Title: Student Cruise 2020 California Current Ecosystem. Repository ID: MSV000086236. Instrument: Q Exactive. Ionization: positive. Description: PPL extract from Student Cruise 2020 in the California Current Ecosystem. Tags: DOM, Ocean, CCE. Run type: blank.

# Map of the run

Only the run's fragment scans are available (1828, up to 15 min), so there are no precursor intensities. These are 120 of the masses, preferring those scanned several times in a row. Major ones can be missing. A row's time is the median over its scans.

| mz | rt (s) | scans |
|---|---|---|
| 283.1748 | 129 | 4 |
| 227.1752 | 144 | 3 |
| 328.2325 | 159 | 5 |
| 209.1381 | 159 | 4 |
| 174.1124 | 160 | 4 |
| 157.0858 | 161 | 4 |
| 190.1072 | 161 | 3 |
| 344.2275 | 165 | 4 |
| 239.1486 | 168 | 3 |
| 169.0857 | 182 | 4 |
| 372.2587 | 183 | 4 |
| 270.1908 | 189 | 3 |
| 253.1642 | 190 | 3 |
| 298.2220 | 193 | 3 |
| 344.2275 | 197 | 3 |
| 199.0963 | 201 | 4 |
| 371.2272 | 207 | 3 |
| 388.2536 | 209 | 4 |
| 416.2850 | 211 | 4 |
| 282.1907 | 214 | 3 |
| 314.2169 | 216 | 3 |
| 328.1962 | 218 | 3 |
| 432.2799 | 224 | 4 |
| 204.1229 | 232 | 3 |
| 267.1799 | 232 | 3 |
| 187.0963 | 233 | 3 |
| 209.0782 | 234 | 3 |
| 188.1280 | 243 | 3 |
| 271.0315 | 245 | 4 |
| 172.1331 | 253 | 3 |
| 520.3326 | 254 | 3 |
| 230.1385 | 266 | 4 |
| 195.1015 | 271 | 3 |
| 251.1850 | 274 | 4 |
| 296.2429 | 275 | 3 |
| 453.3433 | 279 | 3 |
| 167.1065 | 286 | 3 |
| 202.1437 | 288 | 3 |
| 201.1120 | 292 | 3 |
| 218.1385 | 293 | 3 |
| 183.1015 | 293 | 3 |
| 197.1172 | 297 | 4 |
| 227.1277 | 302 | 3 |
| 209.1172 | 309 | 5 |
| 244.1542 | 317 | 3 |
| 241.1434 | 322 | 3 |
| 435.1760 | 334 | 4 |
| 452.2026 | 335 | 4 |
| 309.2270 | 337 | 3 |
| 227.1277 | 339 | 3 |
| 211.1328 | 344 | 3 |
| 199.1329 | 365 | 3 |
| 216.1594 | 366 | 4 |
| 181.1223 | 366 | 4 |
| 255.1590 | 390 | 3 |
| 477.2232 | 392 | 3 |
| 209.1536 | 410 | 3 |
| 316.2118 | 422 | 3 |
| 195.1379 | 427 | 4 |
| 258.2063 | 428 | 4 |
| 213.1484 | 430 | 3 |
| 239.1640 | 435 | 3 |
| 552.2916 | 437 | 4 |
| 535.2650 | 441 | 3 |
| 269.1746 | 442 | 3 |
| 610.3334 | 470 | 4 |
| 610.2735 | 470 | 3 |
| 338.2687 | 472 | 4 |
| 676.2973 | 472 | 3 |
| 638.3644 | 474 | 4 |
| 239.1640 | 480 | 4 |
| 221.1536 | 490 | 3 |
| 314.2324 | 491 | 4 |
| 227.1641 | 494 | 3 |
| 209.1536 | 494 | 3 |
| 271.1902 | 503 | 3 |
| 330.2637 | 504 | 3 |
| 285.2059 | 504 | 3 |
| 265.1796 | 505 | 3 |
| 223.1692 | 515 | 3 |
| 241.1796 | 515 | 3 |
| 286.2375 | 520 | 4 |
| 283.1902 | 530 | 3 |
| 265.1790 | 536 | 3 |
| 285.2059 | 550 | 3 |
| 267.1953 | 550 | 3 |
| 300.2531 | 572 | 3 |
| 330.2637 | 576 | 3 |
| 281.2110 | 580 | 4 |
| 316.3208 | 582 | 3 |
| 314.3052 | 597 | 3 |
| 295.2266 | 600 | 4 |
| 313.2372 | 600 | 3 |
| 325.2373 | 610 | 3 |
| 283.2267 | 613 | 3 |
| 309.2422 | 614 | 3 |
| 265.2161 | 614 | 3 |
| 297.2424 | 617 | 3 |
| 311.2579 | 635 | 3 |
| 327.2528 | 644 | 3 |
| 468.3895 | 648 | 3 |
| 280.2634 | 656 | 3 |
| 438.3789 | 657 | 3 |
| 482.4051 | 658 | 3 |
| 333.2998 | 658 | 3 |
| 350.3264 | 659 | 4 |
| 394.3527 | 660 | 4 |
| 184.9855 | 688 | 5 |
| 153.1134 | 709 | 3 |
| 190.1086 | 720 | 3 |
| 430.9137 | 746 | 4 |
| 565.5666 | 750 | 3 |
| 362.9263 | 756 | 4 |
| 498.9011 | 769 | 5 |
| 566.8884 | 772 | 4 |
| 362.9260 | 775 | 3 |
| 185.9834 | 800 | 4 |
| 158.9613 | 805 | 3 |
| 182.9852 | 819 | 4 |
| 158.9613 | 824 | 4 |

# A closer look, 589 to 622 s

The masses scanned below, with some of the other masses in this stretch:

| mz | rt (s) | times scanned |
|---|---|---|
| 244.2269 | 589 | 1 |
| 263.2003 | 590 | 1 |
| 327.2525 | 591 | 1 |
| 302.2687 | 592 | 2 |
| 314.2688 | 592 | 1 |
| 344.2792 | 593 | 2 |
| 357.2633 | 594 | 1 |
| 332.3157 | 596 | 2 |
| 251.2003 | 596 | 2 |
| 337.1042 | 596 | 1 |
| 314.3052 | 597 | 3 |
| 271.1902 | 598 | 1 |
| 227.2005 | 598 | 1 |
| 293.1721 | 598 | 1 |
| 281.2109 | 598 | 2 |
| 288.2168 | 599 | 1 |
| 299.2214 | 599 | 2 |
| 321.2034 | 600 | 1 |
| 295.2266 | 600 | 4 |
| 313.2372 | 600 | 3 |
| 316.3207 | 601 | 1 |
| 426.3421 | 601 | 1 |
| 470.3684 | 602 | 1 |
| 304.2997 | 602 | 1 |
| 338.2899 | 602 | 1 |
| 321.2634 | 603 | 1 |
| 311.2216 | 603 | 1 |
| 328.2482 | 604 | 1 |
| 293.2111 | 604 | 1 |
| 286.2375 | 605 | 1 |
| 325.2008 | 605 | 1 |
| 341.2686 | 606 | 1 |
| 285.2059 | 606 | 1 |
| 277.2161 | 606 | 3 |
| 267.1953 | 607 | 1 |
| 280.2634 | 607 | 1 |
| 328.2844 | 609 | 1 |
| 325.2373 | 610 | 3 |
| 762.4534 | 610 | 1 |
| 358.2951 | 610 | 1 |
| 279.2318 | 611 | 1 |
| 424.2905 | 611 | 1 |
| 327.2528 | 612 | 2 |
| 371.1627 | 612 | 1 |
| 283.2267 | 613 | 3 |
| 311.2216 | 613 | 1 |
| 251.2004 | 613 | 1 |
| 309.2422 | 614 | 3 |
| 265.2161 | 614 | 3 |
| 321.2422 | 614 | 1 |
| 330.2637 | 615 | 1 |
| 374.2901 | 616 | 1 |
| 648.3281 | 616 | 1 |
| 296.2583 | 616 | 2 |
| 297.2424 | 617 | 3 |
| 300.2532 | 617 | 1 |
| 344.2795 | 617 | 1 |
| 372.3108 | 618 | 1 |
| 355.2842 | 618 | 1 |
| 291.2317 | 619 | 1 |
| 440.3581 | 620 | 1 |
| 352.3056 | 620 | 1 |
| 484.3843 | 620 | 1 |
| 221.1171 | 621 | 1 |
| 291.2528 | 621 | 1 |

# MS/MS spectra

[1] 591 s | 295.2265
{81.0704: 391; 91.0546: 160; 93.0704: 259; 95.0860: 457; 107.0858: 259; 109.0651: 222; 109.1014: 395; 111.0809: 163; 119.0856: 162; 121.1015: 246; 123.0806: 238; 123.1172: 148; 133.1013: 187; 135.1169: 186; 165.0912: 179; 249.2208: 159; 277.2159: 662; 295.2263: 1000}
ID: Mass differences fit H2O to 277.2159, CH2O2 to 249.2208. Assigned product ions: 109.1014 C8H13+, 107.0858 C8H11+, 95.0860 C7H11+, 81.0704 C6H9+. Ion formula C18H31O3+; adduct and structure open. (p = 1.00)

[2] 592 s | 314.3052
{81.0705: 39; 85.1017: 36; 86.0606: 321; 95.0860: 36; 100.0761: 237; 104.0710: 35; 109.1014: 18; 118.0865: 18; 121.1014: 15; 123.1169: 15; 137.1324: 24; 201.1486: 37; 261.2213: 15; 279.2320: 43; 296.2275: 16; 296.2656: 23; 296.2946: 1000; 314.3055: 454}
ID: Mass differences fit H2O to 296.2946. Assigned product ions: 296.2946 C19H38NO+, 86.0606 C4H8NO+. A weak lead: SPB 19:1;O2, C19H39NO2, [M+H]+. (p = 0.58)

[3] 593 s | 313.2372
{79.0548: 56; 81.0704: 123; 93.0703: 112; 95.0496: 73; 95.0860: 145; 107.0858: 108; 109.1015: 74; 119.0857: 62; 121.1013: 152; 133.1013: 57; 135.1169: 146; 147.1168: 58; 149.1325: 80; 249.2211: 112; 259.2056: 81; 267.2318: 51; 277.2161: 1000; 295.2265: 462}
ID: Mass differences fit H2O to 295.2265, 2 H2O to 277.2161, CH2O2 + H2O to 249.2211. Assigned product ions: 277.2161 C18H29O2+, 249.2211 C17H29O+, 135.1169 C10H15+, 95.0860 C7H11+, 93.0703 C7H9+, 81.0704 C6H9+. Likely formula C18H32O4 ([M+H]+, ion C18H33O4+). (p = 0.78)

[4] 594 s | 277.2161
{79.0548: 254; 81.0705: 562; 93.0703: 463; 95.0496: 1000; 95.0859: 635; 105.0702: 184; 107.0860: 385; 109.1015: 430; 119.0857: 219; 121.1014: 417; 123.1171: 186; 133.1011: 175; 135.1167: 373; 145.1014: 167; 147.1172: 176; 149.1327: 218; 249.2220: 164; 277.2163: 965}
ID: Fragment formulas: 109.1015 C8H13+, 107.0860 C8H11+, 95.0859 C7H11+, 95.0496 C6H7O+, 93.0703 C7H9+, 81.0705 C6H9+. Ion formula C18H29O2+; adduct and structure open. (p = 1.00)

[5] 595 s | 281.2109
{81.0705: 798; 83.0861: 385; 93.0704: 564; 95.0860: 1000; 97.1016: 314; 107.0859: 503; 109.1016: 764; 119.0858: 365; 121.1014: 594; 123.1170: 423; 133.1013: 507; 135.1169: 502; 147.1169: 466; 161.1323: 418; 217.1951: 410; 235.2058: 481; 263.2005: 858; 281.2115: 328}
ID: Peaks explained: 263.2005 C17H27O2+, 109.1016 C8H13+, 95.0860 C7H11+, 81.0705 C6H9+. Level 3: related to the [M+H]+ ion of 1-methyl-4-(6-methylhept-5-en-2-yl)-2,3-dioxabicyclo[2.2.2]oct-5-ene, CC(C)=CCCC(C)C12C=CC(C)(CC1)OO2, with +C2H4O (+44.0262 Da). Formula C17H28O3, [M+H]+. The link is tentative.

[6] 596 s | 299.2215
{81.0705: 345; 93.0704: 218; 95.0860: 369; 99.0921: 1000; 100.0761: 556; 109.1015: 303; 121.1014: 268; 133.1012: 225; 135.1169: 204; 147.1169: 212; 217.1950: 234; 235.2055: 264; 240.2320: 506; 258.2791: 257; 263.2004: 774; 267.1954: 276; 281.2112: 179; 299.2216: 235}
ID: Mass differences fit H2O to 281.2112, CH4O to 267.1954, 2 H2O to 263.2004, CH2O2 + H2O to 235.2055. Fragments: 263.2004 C17H27O2+, 95.0860 C7H11+, 81.0705 C6H9+. Ion formula C17H31O4+; adduct and structure open. (p = 1.00)

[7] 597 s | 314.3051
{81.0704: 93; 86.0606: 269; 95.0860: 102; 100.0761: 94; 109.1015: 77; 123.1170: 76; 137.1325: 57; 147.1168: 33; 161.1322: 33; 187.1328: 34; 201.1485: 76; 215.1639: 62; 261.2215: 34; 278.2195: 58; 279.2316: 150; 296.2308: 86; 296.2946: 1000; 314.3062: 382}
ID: Mass differences fit H2O to 296.2946. Assigned ions: 296.2946 C19H38NO+, 109.1015 C8H13+, 100.0761 C5H10NO+, 95.0860 C7H11+, 86.0606 C4H8NO+, 81.0704 C6H9+. A weak lead: SPB 19:1;O2, C19H39NO2, [M+H]+. (p = 0.56)

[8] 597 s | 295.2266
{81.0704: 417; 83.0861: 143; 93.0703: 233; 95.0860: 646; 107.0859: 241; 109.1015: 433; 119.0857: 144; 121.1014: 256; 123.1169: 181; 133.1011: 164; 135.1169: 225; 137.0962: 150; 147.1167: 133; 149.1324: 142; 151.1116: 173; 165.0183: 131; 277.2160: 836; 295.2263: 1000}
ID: Elutes with scan 3, and the two masses fit one molecule, C18H32O4, as [M+H]+ there and [M+H-H2O]+ here. So this ion is probably C18H31O3+.

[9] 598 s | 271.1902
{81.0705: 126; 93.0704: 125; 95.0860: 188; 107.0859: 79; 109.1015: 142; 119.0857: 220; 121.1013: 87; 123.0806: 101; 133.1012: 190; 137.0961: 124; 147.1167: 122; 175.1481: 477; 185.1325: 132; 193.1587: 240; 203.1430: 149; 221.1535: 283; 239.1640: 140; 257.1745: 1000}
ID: Mass differences fit CH4O to 239.1640. Assigned product ions: 257.1745 C14H25O4+, 221.1535 C14H21O2+, 175.1481 C13H19+. A weak lead: FA 14:2;O2 methyl ester, C15H26O4, [M+H]+. (p = 0.55)

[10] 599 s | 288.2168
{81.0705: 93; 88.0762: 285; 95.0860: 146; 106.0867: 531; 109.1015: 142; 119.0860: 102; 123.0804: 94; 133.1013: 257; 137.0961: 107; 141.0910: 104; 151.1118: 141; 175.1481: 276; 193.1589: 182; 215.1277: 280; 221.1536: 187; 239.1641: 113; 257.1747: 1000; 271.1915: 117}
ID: Assigned ions: 257.1747 C14H25O4+, 215.1277 C11H19O4+, 175.1481 C13H19+, 133.1013 C10H13+. Ion formula C15H30NO4+; adduct and structure open. (p = 0.99)

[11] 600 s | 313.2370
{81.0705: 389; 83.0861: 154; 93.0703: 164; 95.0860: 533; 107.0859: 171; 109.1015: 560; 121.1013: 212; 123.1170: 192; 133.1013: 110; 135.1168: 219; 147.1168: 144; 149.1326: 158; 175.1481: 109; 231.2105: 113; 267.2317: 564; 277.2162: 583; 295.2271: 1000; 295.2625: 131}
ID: Mass differences fit H2O to 295.2271, 2 H2O to 277.2162, CH2O2 to 267.2317. Likely formula C18H32O4 ([M+H]+, ion C18H33O4+). (p = 0.77)

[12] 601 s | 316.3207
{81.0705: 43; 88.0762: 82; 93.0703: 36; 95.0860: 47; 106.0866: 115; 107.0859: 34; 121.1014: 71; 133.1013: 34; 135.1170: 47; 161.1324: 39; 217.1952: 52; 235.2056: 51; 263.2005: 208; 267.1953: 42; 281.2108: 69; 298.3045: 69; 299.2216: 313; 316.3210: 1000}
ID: Ion formula C19H42NO2+; adduct and structure open. A better scan would help confirm this.

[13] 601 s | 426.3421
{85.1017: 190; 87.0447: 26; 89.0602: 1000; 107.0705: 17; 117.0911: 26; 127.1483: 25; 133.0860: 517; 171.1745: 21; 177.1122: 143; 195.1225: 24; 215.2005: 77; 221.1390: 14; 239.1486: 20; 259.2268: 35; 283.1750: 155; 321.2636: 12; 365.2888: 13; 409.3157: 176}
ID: Mass differences fit NH3 to 409.3157. Assigned product ions: 133.0860 C6H13O3+, 89.0602 C4H9O2+, 85.1017 C6H13+. Tentatively CCCCCCCCCOCCOCCOCCOCCOCCOCCO (C21H44O7, [M+NH4]+). (p = 0.66).
Structure candidates for C21H44O7 [M+NH4]+, most likely first: CCCCCCCCCOCCOCCOCCOCCOCCOCCO 66%; other 34%

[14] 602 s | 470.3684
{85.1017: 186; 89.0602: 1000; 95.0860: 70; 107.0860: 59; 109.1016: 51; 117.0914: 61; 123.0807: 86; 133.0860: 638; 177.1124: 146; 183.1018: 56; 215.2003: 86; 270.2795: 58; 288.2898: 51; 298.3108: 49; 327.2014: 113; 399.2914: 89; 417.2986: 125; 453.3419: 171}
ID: Peaks explained: 177.1124 C8H17O4+, 133.0860 C6H13O3+, 89.0602 C4H9O2+, 85.1017 C6H13+. Tentatively CCCCCCCCCOCCOCCOCCOCCOCCOCCOCCO (C23H48O8, [M+NH4]+). (p = 0.59).
Structure candidates for C23H48O8 [M+NH4]+, most likely first: CCCCCCCCCOCCOCCOCCOCCOCCOCCOCCO 59%; other 41%

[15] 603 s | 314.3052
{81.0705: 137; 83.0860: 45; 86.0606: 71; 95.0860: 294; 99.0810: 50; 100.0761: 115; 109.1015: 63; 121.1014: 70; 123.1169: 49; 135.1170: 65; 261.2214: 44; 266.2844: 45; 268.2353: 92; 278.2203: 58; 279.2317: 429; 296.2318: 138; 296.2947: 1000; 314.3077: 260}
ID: Mass differences fit H2O to 296.2947. A weak lead: SPB 19:1;O2, C19H39NO2, [M+H]+. A better scan would help confirm this. (p = 0.54)

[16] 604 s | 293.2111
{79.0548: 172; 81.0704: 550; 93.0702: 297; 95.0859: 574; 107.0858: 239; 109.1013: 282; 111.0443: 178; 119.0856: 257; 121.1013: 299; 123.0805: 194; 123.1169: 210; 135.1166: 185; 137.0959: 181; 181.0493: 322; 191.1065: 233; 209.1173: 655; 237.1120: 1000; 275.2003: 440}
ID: Mass differences fit H2O to 275.2003. Fragments with one fitting formula: 119.0856 C9H11+, 109.1013 C8H13+, 95.0859 C7H11+, 93.0702 C7H9+, 81.0704 C6H9+. No confident formula. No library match.

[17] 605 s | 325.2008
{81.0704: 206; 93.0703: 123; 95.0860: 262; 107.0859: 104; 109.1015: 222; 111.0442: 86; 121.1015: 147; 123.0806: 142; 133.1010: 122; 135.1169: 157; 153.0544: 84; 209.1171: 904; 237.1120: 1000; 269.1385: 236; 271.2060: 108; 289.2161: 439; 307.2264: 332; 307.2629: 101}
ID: Mass differences fit C4H8 to 269.1385. Peaks explained: 237.1120 C13H17O4+, 209.1171 C12H17O3+. Ion formula probably C18H29O5+. (p = 0.54)

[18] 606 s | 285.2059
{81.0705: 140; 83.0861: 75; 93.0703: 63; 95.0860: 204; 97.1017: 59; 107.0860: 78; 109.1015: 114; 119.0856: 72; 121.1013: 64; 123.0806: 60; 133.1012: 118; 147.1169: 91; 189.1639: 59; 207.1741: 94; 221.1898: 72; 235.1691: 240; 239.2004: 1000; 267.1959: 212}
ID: Mass differences fit H2O to 267.1959, CH2O2 to 239.2004. Fragment formulas: 239.2004 C15H27O2+, 235.1691 C15H23O2+. Likely formula C16H28O4 ([M+H]+, ion C16H29O4+). (p = 0.82)

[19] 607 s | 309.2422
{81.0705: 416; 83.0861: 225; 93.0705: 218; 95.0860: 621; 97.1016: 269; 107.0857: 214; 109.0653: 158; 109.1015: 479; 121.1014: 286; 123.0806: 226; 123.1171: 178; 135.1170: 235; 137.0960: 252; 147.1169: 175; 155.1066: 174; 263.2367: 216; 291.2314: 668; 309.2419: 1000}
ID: Mass differences fit H2O to 291.2314, CH2O2 to 263.2367. Peaks explained: 109.1015 C8H13+, 97.1016 C7H13+, 95.0860 C7H11+, 81.0705 C6H9+. Ion formula C19H33O3+; adduct and structure open. (p = 0.99)

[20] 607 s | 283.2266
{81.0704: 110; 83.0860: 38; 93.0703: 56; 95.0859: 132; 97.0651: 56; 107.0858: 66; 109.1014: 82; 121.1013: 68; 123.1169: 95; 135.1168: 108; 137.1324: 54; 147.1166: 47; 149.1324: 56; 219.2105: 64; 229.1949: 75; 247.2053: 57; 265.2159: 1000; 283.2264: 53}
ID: Mass differences fit H2O to 265.2159. Ion formula C17H31O3+; adduct and structure open.

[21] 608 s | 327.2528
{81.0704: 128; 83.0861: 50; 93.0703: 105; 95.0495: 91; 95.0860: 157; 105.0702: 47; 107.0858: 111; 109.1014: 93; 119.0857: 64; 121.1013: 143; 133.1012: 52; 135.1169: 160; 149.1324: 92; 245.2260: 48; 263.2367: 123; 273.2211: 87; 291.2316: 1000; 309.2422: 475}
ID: Mass differences fit H2O to 309.2422, 2 H2O to 291.2316, CH2O2 + H2O to 263.2367. Assigned product ions: 263.2367 C18H31O+, 135.1169 C10H15+, 95.0860 C7H11+, 81.0704 C6H9+. Ion formula C19H35O4+; adduct and structure open.

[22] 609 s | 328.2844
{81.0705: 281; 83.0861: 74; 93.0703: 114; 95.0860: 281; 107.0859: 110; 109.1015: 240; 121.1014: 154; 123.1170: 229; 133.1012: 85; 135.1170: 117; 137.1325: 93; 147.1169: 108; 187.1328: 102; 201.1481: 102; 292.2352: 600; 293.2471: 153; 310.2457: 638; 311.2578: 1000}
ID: Mass differences fit NH3 to 311.2578, H2O + NH3 to 293.2471. Likely formula C19H34O3 ([M+NH4]+, ion C19H38NO3+).

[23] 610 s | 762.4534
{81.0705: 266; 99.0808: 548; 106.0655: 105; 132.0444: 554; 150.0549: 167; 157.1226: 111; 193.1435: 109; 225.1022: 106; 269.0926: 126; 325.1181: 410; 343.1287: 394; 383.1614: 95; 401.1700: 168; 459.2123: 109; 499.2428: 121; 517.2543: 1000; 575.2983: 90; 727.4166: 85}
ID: Fragments with one fitting formula: 157.1226 C9H17O2+, 150.0549 C8H8NO2+, 132.0444 C8H6NO+, 99.0808 C6H11O+, 81.0705 C6H9+. No confident formula. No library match.

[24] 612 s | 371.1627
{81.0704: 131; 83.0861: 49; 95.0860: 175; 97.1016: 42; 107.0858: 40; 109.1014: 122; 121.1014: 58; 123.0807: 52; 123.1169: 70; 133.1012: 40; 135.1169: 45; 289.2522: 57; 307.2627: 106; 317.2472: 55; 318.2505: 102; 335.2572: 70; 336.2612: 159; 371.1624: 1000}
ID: Fragments with one fitting formula: 123.1169 C9H15+, 123.0807 C8H11O+, 109.1014 C8H13+, 95.0860 C7H11+, 81.0704 C6H9+. No confident formula. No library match.

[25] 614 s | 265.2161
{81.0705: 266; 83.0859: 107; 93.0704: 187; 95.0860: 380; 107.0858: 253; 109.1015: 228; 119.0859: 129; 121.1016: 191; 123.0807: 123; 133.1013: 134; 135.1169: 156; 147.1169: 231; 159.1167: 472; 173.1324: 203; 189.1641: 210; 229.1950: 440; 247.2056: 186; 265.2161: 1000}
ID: Mass differences fit H2O to 247.2056, 2 H2O to 229.1950. Ion formula C17H29O2+; adduct and structure open. A better scan would help confirm this. (p = 0.97)

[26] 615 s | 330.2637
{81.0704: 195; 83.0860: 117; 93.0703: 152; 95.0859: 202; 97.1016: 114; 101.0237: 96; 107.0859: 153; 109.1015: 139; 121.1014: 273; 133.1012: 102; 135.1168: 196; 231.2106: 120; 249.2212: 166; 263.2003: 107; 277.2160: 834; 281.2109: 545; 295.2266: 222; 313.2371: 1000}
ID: Mass differences fit NH3 to 313.2371, H2O + NH3 to 295.2266. Assigned product ions: 281.2109 C17H29O3+, 277.2160 C18H29O2+. Likely formula C18H32O4 ([M+NH4]+, ion C18H36NO4+). (p = 0.93)

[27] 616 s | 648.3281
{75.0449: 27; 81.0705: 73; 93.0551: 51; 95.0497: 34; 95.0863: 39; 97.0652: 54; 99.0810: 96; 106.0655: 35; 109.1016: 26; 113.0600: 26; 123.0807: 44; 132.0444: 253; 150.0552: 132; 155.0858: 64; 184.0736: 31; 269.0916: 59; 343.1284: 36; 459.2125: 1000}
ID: Fragments with one fitting formula: 155.0858 C12H11+, 132.0444 C8H6NO+, 99.0810 C6H11O+, 97.0652 C6H9O+, 81.0705 C6H9+. Tentative formulas, best first: C36H46N3O8+ 0.22. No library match.

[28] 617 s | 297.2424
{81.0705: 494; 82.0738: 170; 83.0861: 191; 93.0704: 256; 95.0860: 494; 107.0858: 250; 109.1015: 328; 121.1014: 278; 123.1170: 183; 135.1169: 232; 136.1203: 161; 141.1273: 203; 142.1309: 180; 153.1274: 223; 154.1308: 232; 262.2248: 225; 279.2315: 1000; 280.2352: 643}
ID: Mass differences fit H2O to 279.2315. Assigned ions: 109.1015 C8H13+, 95.0860 C7H11+, 81.0705 C6H9+. Ion formula C18H33O3+; adduct and structure open. (p = 1.00)

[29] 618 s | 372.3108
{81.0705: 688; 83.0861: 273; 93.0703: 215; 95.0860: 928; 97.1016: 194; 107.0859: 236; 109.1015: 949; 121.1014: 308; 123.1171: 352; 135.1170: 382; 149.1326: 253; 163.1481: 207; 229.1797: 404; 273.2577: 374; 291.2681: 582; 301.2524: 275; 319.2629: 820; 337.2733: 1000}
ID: Peaks explained: 291.2681 C20H35O+, 229.1797 C13H25O3+, 135.1170 C10H15+, 109.1015 C8H13+, 95.0860 C7H11+, 81.0705 C6H9+. Likely formula C21H38O4 ([M+NH4]+, ion C21H42NO4+). (p = 0.98)

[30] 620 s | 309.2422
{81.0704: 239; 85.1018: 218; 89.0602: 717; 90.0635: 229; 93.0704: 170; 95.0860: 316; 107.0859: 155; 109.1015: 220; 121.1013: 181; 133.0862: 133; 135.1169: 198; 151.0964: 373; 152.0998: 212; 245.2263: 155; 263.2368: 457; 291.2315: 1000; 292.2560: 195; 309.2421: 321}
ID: Mass differences fit H2O to 291.2315, CH2O2 to 263.2368, CH2O2 + H2O to 245.2263. Fragment formulas: 263.2368 C18H31O+, 135.1169 C10H15+, 109.1015 C8H13+, 95.0860 C7H11+, 85.1018 C6H13+, 81.0704 C6H9+. Ion formula C19H33O3+; adduct and structure open. (p = 1.00)

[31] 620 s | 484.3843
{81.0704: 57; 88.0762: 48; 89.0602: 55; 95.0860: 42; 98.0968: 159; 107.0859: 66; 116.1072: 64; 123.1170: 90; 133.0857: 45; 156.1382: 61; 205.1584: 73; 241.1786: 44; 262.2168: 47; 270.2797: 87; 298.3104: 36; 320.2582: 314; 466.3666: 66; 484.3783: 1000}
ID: Fragments with one fitting formula: 123.1170 C9H15+, 116.1072 C6H14NO+, 107.0859 C8H11+, 98.0968 C6H12N+, 81.0704 C6H9+. No confident formula. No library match.

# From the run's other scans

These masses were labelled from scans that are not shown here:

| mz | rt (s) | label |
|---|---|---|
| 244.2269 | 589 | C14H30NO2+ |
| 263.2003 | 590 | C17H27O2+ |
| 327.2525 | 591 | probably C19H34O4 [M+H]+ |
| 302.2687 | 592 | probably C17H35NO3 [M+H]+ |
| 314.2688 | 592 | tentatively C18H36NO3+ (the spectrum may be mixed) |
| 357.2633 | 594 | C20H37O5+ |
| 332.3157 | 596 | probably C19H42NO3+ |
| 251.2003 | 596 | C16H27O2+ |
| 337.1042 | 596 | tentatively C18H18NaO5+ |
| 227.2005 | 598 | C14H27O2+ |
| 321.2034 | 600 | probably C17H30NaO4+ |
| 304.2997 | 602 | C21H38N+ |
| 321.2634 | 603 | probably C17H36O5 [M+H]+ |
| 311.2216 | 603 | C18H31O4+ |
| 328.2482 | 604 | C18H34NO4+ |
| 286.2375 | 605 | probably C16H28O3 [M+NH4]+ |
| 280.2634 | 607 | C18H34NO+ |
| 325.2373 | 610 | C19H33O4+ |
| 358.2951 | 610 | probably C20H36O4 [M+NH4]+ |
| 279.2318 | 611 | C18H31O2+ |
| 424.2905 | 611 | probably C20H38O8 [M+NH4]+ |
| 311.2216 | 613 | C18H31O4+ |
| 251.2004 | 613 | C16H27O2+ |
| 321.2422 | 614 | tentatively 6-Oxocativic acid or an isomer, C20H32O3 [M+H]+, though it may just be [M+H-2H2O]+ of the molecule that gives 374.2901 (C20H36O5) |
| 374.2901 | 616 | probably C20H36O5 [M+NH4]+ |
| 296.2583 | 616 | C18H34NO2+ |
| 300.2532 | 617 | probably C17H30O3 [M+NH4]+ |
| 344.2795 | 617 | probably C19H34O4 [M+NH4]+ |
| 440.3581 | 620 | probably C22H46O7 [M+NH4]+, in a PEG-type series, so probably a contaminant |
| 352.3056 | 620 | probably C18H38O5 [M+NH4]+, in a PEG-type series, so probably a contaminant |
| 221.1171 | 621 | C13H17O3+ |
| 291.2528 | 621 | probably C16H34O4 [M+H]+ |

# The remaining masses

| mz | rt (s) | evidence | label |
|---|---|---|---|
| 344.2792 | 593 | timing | probably [M+NH4]+ of the molecule that gives 327.2525 (C19H34O4) |
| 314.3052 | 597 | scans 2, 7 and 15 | tentatively SPB 19:1;O2, C19H39NO2 [M+H]+ |
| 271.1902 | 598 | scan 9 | tentatively FA 14:2;O2 methyl ester, C15H26O4 [M+H]+ |
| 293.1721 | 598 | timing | probably [M+Na]+ of the molecule that gives 271.1902 (tentatively FA 14:2;O2 methyl ester) |
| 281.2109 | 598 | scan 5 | probably C17H28O3 [M+H]+ |
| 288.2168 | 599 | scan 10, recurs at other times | C15H30NO4+ (perhaps background, or a peak's tail) |
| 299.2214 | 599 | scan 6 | C17H31O4+ |
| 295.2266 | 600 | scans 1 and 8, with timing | probably [M+H-H2O]+ of the molecule that gives 313.2372 (C18H32O4) |
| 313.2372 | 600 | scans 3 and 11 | probably C18H32O4 [M+H]+ |
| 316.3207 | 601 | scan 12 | probably C19H42NO2+ |
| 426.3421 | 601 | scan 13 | tentatively CCCCCCCCCOCCOCCOCCOCCOCCOCCO, C21H44O7 [M+NH4]+, usually a lab contaminant |
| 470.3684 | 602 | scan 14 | tentatively CCCCCCCCCOCCOCCOCCOCCOCCOCCOCCO, C23H48O8 [M+NH4]+, usually a lab contaminant |
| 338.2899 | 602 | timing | probably [M+NH4]+ of the molecule that gives 321.2634 (C17H36O5) |
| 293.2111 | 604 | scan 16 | unknown |
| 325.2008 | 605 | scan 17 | tentatively C18H29O5+ |
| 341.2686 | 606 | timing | probably [M+H]+ of the molecule that gives 358.2951 (C20H36O4) |
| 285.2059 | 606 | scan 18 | probably C16H28O4 [M+H]+ |
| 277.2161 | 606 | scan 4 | C18H29O2+ |
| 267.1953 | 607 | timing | probably [M+H-H2O]+ of the molecule that gives 285.2059 (C16H28O4) |
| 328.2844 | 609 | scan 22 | probably C19H34O3 [M+NH4]+ |
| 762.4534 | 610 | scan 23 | unknown |
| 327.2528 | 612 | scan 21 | probably C19H35O4+ |
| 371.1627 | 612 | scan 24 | unknown |
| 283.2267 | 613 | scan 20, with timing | probably [M+H]+ of the molecule that gives 300.2532 (C17H30O3) |
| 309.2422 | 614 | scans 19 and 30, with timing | probably [M+H-H2O]+ of the molecule that gives 344.2795 (C19H34O4) |
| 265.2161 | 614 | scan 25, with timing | probably [M+H-H2O]+ of the molecule that gives 300.2532 (C17H30O3) |
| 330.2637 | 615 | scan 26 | probably C18H32O4 [M+NH4]+ |
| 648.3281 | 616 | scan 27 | unknown |
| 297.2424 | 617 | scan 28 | C18H33O3+ |
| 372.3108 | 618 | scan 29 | probably C21H38O4 [M+NH4]+ |
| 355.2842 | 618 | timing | probably [M+H]+ of the molecule that gives 372.3108 (C21H38O4) |
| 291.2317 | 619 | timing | probably [M+H-2H2O]+ of the molecule that gives 344.2795 (C19H34O4) |
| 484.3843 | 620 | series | likely a PEG-type polymer or detergent, one of a series 44.026 Da apart in neutral mass |

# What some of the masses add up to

- At 591 s, 2 masses probably come from one molecule, C19H34O4: 327.2525 [M+H]+ and 344.2792 [M+NH4]+.
- At 598 s, 2 masses probably come from one molecule, tentatively FA 14:2;O2 methyl ester (C15H26O4): 271.1902 [M+H]+ and 293.1721 [M+Na]+.
- At 600 s, 2 masses probably come from one molecule, C18H32O4: 313.2372 [M+H]+ and 295.2266 [M+H-H2O]+.
- At 603 s, 2 masses probably come from one molecule, C17H36O5: 321.2634 [M+H]+ and 338.2899 [M+NH4]+.
- At 606 s, 2 masses probably come from one molecule, C16H28O4: 285.2059 [M+H]+ and 267.1953 [M+H-H2O]+.
- At 610 s, 2 masses probably come from one molecule, C20H36O4: 358.2951 [M+NH4]+ and 341.2686 [M+H]+.
- At 617 s, 3 masses probably come from one molecule, C17H30O3: 300.2532 [M+NH4]+, 283.2267 [M+H]+ and 265.2161 [M+H-H2O]+.
- At 617 s, 3 masses probably come from one molecule, C19H34O4: 344.2795 [M+NH4]+, 309.2422 [M+H-H2O]+ and 291.2317 [M+H-2H2O]+.
- At 618 s, 2 masses probably come from one molecule, C21H38O4: 372.3108 [M+NH4]+ and 355.2842 [M+H]+.